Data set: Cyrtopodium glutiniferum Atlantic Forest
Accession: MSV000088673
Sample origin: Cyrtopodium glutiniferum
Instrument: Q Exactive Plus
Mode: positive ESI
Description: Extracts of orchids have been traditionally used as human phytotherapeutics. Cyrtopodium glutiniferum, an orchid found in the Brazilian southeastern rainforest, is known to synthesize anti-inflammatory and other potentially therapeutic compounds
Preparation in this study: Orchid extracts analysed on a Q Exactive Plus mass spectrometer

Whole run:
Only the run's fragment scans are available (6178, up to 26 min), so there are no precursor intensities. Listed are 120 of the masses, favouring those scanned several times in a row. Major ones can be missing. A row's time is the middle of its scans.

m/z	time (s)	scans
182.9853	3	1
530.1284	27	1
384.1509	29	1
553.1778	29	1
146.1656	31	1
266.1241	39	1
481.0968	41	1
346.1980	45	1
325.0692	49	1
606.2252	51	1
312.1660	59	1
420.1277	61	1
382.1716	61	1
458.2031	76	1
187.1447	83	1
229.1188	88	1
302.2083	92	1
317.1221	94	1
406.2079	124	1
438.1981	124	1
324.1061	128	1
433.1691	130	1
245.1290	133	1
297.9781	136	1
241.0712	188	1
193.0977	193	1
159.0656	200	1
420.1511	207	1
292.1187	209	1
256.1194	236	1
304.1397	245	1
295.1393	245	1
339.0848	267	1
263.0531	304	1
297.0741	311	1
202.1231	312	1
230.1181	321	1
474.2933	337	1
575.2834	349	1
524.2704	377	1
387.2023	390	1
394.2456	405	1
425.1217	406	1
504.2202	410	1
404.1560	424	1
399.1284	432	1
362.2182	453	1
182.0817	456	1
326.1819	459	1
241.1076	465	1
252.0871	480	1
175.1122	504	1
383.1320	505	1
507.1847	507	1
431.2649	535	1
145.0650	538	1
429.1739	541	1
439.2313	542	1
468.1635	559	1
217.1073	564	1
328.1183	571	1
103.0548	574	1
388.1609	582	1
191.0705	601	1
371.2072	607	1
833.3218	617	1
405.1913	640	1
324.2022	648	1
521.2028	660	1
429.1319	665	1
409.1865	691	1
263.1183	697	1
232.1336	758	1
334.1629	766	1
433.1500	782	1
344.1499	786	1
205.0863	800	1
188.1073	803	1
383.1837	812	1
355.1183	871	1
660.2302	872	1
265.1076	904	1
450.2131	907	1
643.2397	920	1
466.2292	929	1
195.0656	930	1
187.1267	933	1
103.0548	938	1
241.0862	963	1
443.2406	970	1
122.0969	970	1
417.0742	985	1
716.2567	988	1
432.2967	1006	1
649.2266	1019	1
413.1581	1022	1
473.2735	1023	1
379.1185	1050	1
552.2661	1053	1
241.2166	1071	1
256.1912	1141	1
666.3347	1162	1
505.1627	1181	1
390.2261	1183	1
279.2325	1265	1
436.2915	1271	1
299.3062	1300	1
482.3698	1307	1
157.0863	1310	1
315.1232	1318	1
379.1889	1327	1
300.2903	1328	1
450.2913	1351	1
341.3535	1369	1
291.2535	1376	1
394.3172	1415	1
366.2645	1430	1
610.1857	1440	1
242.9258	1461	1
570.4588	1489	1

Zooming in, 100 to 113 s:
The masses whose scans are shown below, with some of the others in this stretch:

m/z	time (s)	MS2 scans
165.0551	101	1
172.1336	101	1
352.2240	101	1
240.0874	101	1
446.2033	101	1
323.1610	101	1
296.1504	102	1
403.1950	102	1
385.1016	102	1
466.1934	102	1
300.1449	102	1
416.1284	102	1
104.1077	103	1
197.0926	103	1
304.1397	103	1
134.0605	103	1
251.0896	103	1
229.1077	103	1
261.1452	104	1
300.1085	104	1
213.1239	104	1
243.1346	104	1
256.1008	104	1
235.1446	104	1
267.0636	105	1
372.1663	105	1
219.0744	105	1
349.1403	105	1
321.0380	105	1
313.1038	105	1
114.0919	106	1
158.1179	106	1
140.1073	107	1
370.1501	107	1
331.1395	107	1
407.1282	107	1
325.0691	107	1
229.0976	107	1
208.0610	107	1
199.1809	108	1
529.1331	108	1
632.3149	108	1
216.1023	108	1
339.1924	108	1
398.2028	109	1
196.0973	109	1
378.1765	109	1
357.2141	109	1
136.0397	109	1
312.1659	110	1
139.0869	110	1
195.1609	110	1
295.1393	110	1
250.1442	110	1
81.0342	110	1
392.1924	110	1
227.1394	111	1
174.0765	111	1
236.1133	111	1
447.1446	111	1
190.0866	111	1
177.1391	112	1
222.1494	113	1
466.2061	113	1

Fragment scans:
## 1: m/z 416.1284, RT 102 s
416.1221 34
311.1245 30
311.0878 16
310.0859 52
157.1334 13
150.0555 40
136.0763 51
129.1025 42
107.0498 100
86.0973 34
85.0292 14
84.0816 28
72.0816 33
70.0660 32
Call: By mass alone: 150.0555 C8H8NO2+, 136.0763 C8H10NO+, 129.1025 C6H13N2O+, 107.0498 C7H7O+, 86.0973 C5H12N+, 85.0292 C4H5O2+, 84.0816 C5H10N+, 72.0816 C4H10N+, 70.0660 C4H8N+. Possible markers: 136.0763 (tyrosine immonium), 86.0973 (leucine or isoleucine immonium), 84.0816 (lysine or pipecolate immonium).

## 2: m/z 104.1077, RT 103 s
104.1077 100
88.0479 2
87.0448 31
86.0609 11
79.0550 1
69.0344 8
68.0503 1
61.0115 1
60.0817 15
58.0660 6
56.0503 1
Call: Composition C5H14NO+; not identified further.

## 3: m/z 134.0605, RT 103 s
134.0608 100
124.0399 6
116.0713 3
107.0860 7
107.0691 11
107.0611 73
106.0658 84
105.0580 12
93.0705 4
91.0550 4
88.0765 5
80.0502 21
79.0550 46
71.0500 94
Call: Composition C8H8NO+; not identified further.

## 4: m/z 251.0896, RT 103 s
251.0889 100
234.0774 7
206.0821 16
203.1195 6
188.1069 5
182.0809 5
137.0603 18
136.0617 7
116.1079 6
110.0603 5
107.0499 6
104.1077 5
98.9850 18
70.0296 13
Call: By mass alone: 116.1079 C6H14NO+, 110.0603 C6H8NO+, 107.0499 C7H7O+, 104.1077 C5H14NO+, 70.0296 C3H4NO+. Possible markers: 104.1077 (choline).

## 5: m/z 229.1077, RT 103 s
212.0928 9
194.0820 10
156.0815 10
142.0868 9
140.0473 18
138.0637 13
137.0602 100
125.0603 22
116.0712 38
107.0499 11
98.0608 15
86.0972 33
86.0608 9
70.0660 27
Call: By mass alone: 156.0815 C11H10N+, 125.0603 C7H9O2+, 107.0499 C7H7O+, 98.0608 C5H8NO+, 86.0972 C5H12N+, 86.0608 C4H8NO+. Possible markers: 86.0972 (leucine or isoleucine immonium).

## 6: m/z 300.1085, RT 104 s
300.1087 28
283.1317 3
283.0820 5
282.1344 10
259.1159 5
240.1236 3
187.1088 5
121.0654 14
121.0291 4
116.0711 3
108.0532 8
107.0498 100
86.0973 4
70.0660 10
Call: Best ion formula, uncertain: C13H18NO7+.
Assigned peaks:
70.0660 C4H8N+
86.0973 C5H12N+
107.0498 C7H7O+
121.0291 C7H5O2+
121.0654 C8H9O+
283.0820 C13H15O7+ (NH3 lost)
300.1087 C13H18NO7+ precursor

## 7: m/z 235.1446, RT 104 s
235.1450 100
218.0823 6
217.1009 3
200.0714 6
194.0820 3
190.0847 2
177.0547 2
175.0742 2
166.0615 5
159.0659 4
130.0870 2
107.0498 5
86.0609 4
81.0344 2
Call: Composition C13H19N2O2+; not identified further. This ion alone may not settle the call.
Assigned peaks:
81.0344 C5H5O+
86.0609 C4H8NO+
107.0498 C7H7O+
130.0870 C6H12NO2+
235.1450 C13H19N2O2+ precursor

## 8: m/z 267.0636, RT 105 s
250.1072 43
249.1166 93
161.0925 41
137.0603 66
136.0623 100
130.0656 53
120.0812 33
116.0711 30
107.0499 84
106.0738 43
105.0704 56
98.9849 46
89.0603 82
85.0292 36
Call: By mass alone: 161.0925 C6H13N2O3+, 130.0656 C9H8N+, 120.0812 C8H10N+, 116.0711 C5H10NO2+, 107.0499 C7H7O+, 105.0704 C8H9+, 89.0603 C4H9O2+, 85.0292 C4H5O2+. Possible markers: 130.0656 (indole methylene), 120.0812 (phenylalanine immonium), 89.0603 (polyethylene glycol unit).

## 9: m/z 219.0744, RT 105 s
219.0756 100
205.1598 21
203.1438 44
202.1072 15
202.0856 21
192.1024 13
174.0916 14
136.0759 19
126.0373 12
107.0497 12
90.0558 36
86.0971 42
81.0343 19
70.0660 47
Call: Composition C9H12N2NaO3+; not identified further. This ion alone may not settle the call.

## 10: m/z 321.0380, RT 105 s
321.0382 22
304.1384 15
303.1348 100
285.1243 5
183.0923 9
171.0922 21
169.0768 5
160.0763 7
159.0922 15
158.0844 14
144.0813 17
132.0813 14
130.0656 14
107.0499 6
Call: Best ion formula, uncertain: C13H14KO7+. This ion alone may not settle the call. Some main peaks are unassigned, so the spectrum may be mixed.

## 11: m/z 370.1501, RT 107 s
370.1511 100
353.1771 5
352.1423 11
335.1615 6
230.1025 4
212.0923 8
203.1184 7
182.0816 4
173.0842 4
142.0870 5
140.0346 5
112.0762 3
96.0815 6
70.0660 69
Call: By mass alone: 142.0870 C7H12NO2+, 140.0346 C6H6NO3+, 96.0815 C6H10N+, 70.0660 C4H8N+. Possible markers: 70.0660 (proline immonium).

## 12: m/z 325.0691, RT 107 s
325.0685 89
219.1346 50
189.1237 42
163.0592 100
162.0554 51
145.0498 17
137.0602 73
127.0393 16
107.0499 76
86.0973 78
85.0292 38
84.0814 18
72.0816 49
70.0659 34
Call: By mass alone: 127.0393 C6H7O3+, 107.0499 C7H7O+, 86.0973 C5H12N+, 85.0292 C4H5O2+, 84.0814 C5H10N+, 72.0816 C4H10N+, 70.0659 C4H8N+. Possible markers: 86.0973 (leucine or isoleucine immonium), 84.0814 (lysine or pipecolate immonium), 70.0659 (proline immonium).

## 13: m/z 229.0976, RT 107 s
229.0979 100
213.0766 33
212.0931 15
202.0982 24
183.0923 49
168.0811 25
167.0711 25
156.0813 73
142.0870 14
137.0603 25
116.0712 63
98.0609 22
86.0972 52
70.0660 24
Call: Best ion formula, uncertain: C13H13N2O2+.

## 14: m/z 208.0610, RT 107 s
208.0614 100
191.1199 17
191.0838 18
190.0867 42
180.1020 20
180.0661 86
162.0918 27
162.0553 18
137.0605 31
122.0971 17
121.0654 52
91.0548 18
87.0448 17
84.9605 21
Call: Best ion formula, uncertain: C10H10NO4+.
Assigned peaks:
87.0448 C4H7O2+
91.0548 C7H7+
121.0654 C8H9O+ (C2HNO3 lost)
137.0605 C8H9O2+ (C2HNO2 lost)
162.0553 C9H8NO2+ (CH2O2 lost)
180.0661 C9H10NO3+ (CO lost)
208.0614 C10H10NO4+ precursor

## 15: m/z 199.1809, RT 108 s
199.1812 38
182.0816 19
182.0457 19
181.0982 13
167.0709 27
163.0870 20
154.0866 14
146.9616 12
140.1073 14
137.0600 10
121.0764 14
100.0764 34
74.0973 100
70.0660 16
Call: C11H23N2O+; most likely C11H22N2O as [M+H]+. No structure assigned.
Ranked candidates for C11H22N2O [M+H]+:
0.15 3-cyclohexyl-1,1-diethylurea, CCN(CC)C(=O)NC1CCCCC1
0.05 3-(cyclopentylmethyl)-1,1-diethylurea, CCN(CC)C(=O)NCC1CCCC1
0.80 other
Assigned peaks:
70.0660 C4H8N+
74.0973 C4H12N+
100.0764 C5H10NO+ (C6H13N lost)
140.1073 C8H14NO+ (C3H9N lost)
199.1812 C11H23N2O+ precursor

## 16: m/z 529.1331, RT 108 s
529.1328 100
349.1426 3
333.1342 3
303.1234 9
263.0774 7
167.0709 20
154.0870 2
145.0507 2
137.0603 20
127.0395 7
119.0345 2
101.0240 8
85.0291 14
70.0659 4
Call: By mass alone: 154.0870 C8H12NO2+, 145.0507 C6H9O4+, 127.0395 C6H7O3+, 119.0345 C4H7O4+, 101.0240 C4H5O3+, 85.0291 C4H5O2+, 70.0659 C4H8N+. Possible markers: 70.0659 (proline immonium).

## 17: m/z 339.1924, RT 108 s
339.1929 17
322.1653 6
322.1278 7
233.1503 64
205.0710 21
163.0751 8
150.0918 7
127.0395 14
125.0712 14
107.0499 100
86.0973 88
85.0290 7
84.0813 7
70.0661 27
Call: Candidate ion formulas, none certain: C17H27N2O5+, score 0.88. If right, neutral C17H26N2O5, [M+H]+. Under C17H27N2O5+: peaks explained: 233.1503 C10H21N2O4+, 150.0918 C9H12NO+, 127.0395 C6H7O3+, 125.0712 C6H9N2O+, 107.0499 C7H7O+, 86.0973 C5H12N+, 85.0290 C4H5O2+, 84.0813 C5H10N+, 70.0661 C4H8N+.

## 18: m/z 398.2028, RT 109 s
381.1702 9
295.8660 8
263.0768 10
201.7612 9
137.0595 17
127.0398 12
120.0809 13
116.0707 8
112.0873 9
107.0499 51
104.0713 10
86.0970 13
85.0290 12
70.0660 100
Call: Best ion formula, uncertain: C16H32NO10+. This ion alone may not settle the call.
Assigned peaks:
70.0660 C4H8N+
85.0290 C4H5O2+
86.0970 C5H12N+
104.0713 C4H10NO2+
107.0499 C7H7O+
116.0707 C5H10NO2+
120.0809 C8H10N+
127.0398 C6H7O3+
137.0595 C8H9O2+

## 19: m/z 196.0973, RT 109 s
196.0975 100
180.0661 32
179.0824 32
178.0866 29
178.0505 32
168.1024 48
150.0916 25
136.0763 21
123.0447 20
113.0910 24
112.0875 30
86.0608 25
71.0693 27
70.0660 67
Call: C10H14NO3+; most likely C10H13NO3 as [M+H]+. No structure assigned.
Assigned peaks:
70.0660 C4H8N+
86.0608 C4H8NO+
123.0447 C7H7O2+ (C3H7NO lost)
136.0763 C8H10NO+ (C2H4O2 lost)
150.0916 C9H12NO+ (CH2O2 lost)
168.1024 C9H14NO2+ (CO lost)
178.0866 C10H12NO2+ (H2O lost)
180.0661 C9H10NO3+ (CH4 lost)
196.0975 C10H14NO3+ precursor

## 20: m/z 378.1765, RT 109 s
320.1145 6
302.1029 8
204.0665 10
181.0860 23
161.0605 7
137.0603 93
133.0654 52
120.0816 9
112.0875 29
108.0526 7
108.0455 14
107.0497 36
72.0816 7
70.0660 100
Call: Best ion formula, uncertain: C16H28NO9+.
Assigned peaks:
107.0497 C7H7O+
133.0654 C9H9O+
137.0603 C8H9O2+
161.0605 C10H9O2+
181.0860 C10H13O3+
204.0665 C11H10NO3+

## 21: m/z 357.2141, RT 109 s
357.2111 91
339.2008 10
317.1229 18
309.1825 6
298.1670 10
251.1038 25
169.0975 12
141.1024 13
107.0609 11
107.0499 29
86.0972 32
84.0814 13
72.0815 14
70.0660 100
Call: By mass alone: 107.0609 C6H7N2+, 107.0499 C7H7O+, 86.0972 C5H12N+, 84.0814 C5H10N+, 72.0815 C4H10N+. Possible markers: 86.0972 (leucine or isoleucine immonium).

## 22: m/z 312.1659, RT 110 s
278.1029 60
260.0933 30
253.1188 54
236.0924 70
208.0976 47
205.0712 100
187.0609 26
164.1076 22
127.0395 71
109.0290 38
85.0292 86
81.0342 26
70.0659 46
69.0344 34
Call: Composition C12H26NO8+; not identified further.
Assigned peaks:
69.0344 C4H5O+
81.0342 C5H5O+
85.0292 C4H5O2+
109.0290 C6H5O2+
127.0395 C6H7O3+
164.1076 C10H14NO+
208.0976 C11H14NO3+

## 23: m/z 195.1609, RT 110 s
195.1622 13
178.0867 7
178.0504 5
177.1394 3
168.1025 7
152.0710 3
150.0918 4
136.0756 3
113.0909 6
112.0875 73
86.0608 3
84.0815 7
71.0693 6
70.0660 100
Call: Best ion formula, uncertain: C10H19N4+.
Assigned peaks:
70.0660 C4H8N+
84.0815 C5H10N+
112.0875 C5H10N3+ (C5H9N lost)
195.1622 C10H19N4+ precursor

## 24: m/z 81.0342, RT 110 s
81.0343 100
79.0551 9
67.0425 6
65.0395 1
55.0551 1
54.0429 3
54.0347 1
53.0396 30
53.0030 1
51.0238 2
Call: Best ion formula, uncertain: C5H5O+.
Assigned peaks:
51.0238 C4H3+ (CH2O lost)
53.0396 C4H5+ (CO lost)
81.0343 C5H5O+ precursor

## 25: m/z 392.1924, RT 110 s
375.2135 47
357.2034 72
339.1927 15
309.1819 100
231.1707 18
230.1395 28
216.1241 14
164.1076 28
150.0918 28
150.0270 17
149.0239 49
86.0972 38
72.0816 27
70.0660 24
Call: Best ion formula, uncertain: C17H30NO9+. This spectrum alone may not be enough to confirm it.
Assigned peaks:
149.0239 C8H5O3+
150.0918 C9H12NO+
164.1076 C10H14NO+
216.1241 C10H18NO4+
230.1395 C11H20NO4+

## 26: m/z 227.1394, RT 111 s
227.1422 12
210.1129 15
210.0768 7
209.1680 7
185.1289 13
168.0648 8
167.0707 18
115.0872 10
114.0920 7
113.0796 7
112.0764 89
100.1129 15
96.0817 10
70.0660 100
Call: C11H19N2O3+; most likely C11H18N2O3 as [M+H]+. No structure assigned.
Assigned peaks:
70.0660 C4H8N+
96.0817 C6H10N+
100.1129 C6H14N+
112.0764 C6H10NO+
114.0920 C6H12NO+
115.0872 C5H11N2O+
167.0707 C9H11O3+ (C2H8N2 lost)
185.1289 C9H17N2O2+ (C2H2O lost)
210.1129 C11H16NO3+ (NH3 lost)
227.1422 C11H19N2O3+ precursor

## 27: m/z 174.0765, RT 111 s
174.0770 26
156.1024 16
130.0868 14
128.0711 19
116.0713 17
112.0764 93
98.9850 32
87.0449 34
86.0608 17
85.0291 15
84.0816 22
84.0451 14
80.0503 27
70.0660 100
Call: C7H12NO4+; most likely C7H11NO4 as [M+H]+. No structure assigned.
Assigned peaks:
70.0660 C4H8N+
80.0503 C5H6N+ (C2H6O4 lost)
84.0451 C4H6NO+ (C3H6O3 lost)
84.0816 C5H10N+ (C2H2O4 lost)
85.0291 C4H5O2+ (C3H7NO2 lost)
86.0608 C4H8NO+ (C3H4O3 lost)
87.0449 C4H7O2+ (C3H5NO2 lost)
112.0764 C6H10NO+ (CH2O3 lost)
116.0713 C5H10NO2+ (C2H2O2 lost)
128.0711 C6H10NO2+ (CH2O2 lost)
130.0868 C6H12NO2+ (CO2 lost)
174.0770 C7H12NO4+ precursor

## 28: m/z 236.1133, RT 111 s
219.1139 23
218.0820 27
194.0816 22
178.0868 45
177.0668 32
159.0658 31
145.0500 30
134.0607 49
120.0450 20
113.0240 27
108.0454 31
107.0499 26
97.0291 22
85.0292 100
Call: Best ion formula, uncertain: C9H18NO6+. This spectrum alone may not be enough to confirm it.
Assigned peaks:
85.0292 C4H5O2+
97.0291 C5H5O2+
107.0499 C7H7O+
113.0240 C5H5O3+
145.0500 C6H9O4+ (C3H9NO2 lost)
159.0658 C7H11O4+ (C2H7NO2 lost)

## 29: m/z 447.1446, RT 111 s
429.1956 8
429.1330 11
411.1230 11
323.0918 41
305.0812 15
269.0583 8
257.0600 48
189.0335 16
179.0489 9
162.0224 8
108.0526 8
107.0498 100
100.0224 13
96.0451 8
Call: C18H27N2O9S+; most likely C18H26N2O9S as [M+H]+. No structure assigned.
Assigned peaks:
96.0451 C5H6NO+
100.0224 C4H6NS+
107.0498 C7H7O+
162.0224 C5H8NO3S+
179.0489 C5H11N2O3S+
257.0600 C10H13N2O4S+
305.0812 C11H17N2O6S+
323.0918 C11H19N2O7S+
411.1230 C18H23N2O7S+ (2 H2O lost)

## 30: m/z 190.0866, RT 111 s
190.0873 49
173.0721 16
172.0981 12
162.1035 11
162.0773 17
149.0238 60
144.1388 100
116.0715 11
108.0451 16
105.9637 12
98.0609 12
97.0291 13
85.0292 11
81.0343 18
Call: Composition C11H12NO2+; not identified further. This ion alone may not settle the call.

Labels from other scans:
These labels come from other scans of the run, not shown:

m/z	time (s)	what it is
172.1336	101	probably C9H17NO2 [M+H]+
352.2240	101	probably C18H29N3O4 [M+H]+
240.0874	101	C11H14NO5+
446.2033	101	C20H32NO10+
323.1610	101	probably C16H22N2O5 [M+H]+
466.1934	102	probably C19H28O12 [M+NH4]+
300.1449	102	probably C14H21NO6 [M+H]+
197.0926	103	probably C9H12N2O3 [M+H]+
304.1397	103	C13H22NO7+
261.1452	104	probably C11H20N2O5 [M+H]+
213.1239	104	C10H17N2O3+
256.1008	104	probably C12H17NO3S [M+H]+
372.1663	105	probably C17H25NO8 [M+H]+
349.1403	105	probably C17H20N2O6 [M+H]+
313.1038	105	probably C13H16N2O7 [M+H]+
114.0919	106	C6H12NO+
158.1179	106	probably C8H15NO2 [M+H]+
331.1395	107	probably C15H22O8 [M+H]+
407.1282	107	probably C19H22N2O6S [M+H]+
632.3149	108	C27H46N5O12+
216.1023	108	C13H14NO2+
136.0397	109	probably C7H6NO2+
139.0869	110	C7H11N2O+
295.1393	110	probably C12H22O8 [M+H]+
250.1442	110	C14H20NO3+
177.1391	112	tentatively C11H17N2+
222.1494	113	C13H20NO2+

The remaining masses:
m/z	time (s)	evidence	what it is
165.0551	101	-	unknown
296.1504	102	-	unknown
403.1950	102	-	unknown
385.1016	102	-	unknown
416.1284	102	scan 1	unknown
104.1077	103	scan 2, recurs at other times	probably C5H14NO+ (perhaps background, or a peak's tail)
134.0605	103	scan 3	probably C8H8NO+
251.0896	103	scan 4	unknown
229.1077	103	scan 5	unknown
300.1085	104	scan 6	tentatively C13H18NO7+
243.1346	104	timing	probably [M+H-H2O]+ of the molecule that gives 261.1452 (C11H20N2O5)
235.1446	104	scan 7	probably C13H19N2O2+
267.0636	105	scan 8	unknown
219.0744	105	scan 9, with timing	probably [M+Na]+ of the molecule that gives 197.0926 (C9H12N2O3)
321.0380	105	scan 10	tentatively C13H14KO7+ (the spectrum may be mixed)
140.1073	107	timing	probably [M+H-H2O]+ of the molecule that gives 158.1179 (C8H15NO2)
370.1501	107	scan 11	unknown
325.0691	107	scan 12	unknown
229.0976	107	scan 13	tentatively C13H13N2O2+
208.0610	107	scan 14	tentatively C10H10NO4+
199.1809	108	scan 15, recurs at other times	probably C11H22N2O [M+H]+ (perhaps background, or a peak's tail)
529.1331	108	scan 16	unknown
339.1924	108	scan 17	unknown
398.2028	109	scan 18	tentatively C16H32NO10+
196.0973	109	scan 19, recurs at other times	probably C10H13NO3 [M+H]+ (perhaps background, or a peak's tail)
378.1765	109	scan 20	tentatively C16H28NO9+
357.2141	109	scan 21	unknown
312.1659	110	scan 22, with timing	probably [M+NH4]+ of the molecule that gives 295.1393 (C12H22O8)
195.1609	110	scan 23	tentatively C10H19N4+
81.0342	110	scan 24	tentatively C5H5O+
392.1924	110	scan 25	tentatively C17H30NO9+
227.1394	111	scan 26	probably C11H18N2O3 [M+H]+
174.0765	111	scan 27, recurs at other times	probably C7H11NO4 [M+H]+ (perhaps background, or a peak's tail)
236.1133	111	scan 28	tentatively C9H18NO6+
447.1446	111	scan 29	probably C18H26N2O9S [M+H]+
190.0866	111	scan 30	probably C11H12NO2+
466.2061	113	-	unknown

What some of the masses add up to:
- At 103 s, 2 masses probably come from one molecule, C9H12N2O3: 197.0926 [M+H]+ and 219.0744 [M+Na]+.
- At 104 s, 2 masses probably come from one molecule, C11H20N2O5: 261.1452 [M+H]+ and 243.1346 [M+H-H2O]+.
- At 106 s, 2 masses probably come from one molecule, C8H15NO2: 158.1179 [M+H]+ and 140.1073 [M+H-H2O]+.
- At 110 s, 2 masses probably come from one molecule, C12H22O8: 295.1393 [M+H]+ and 312.1659 [M+NH4]+.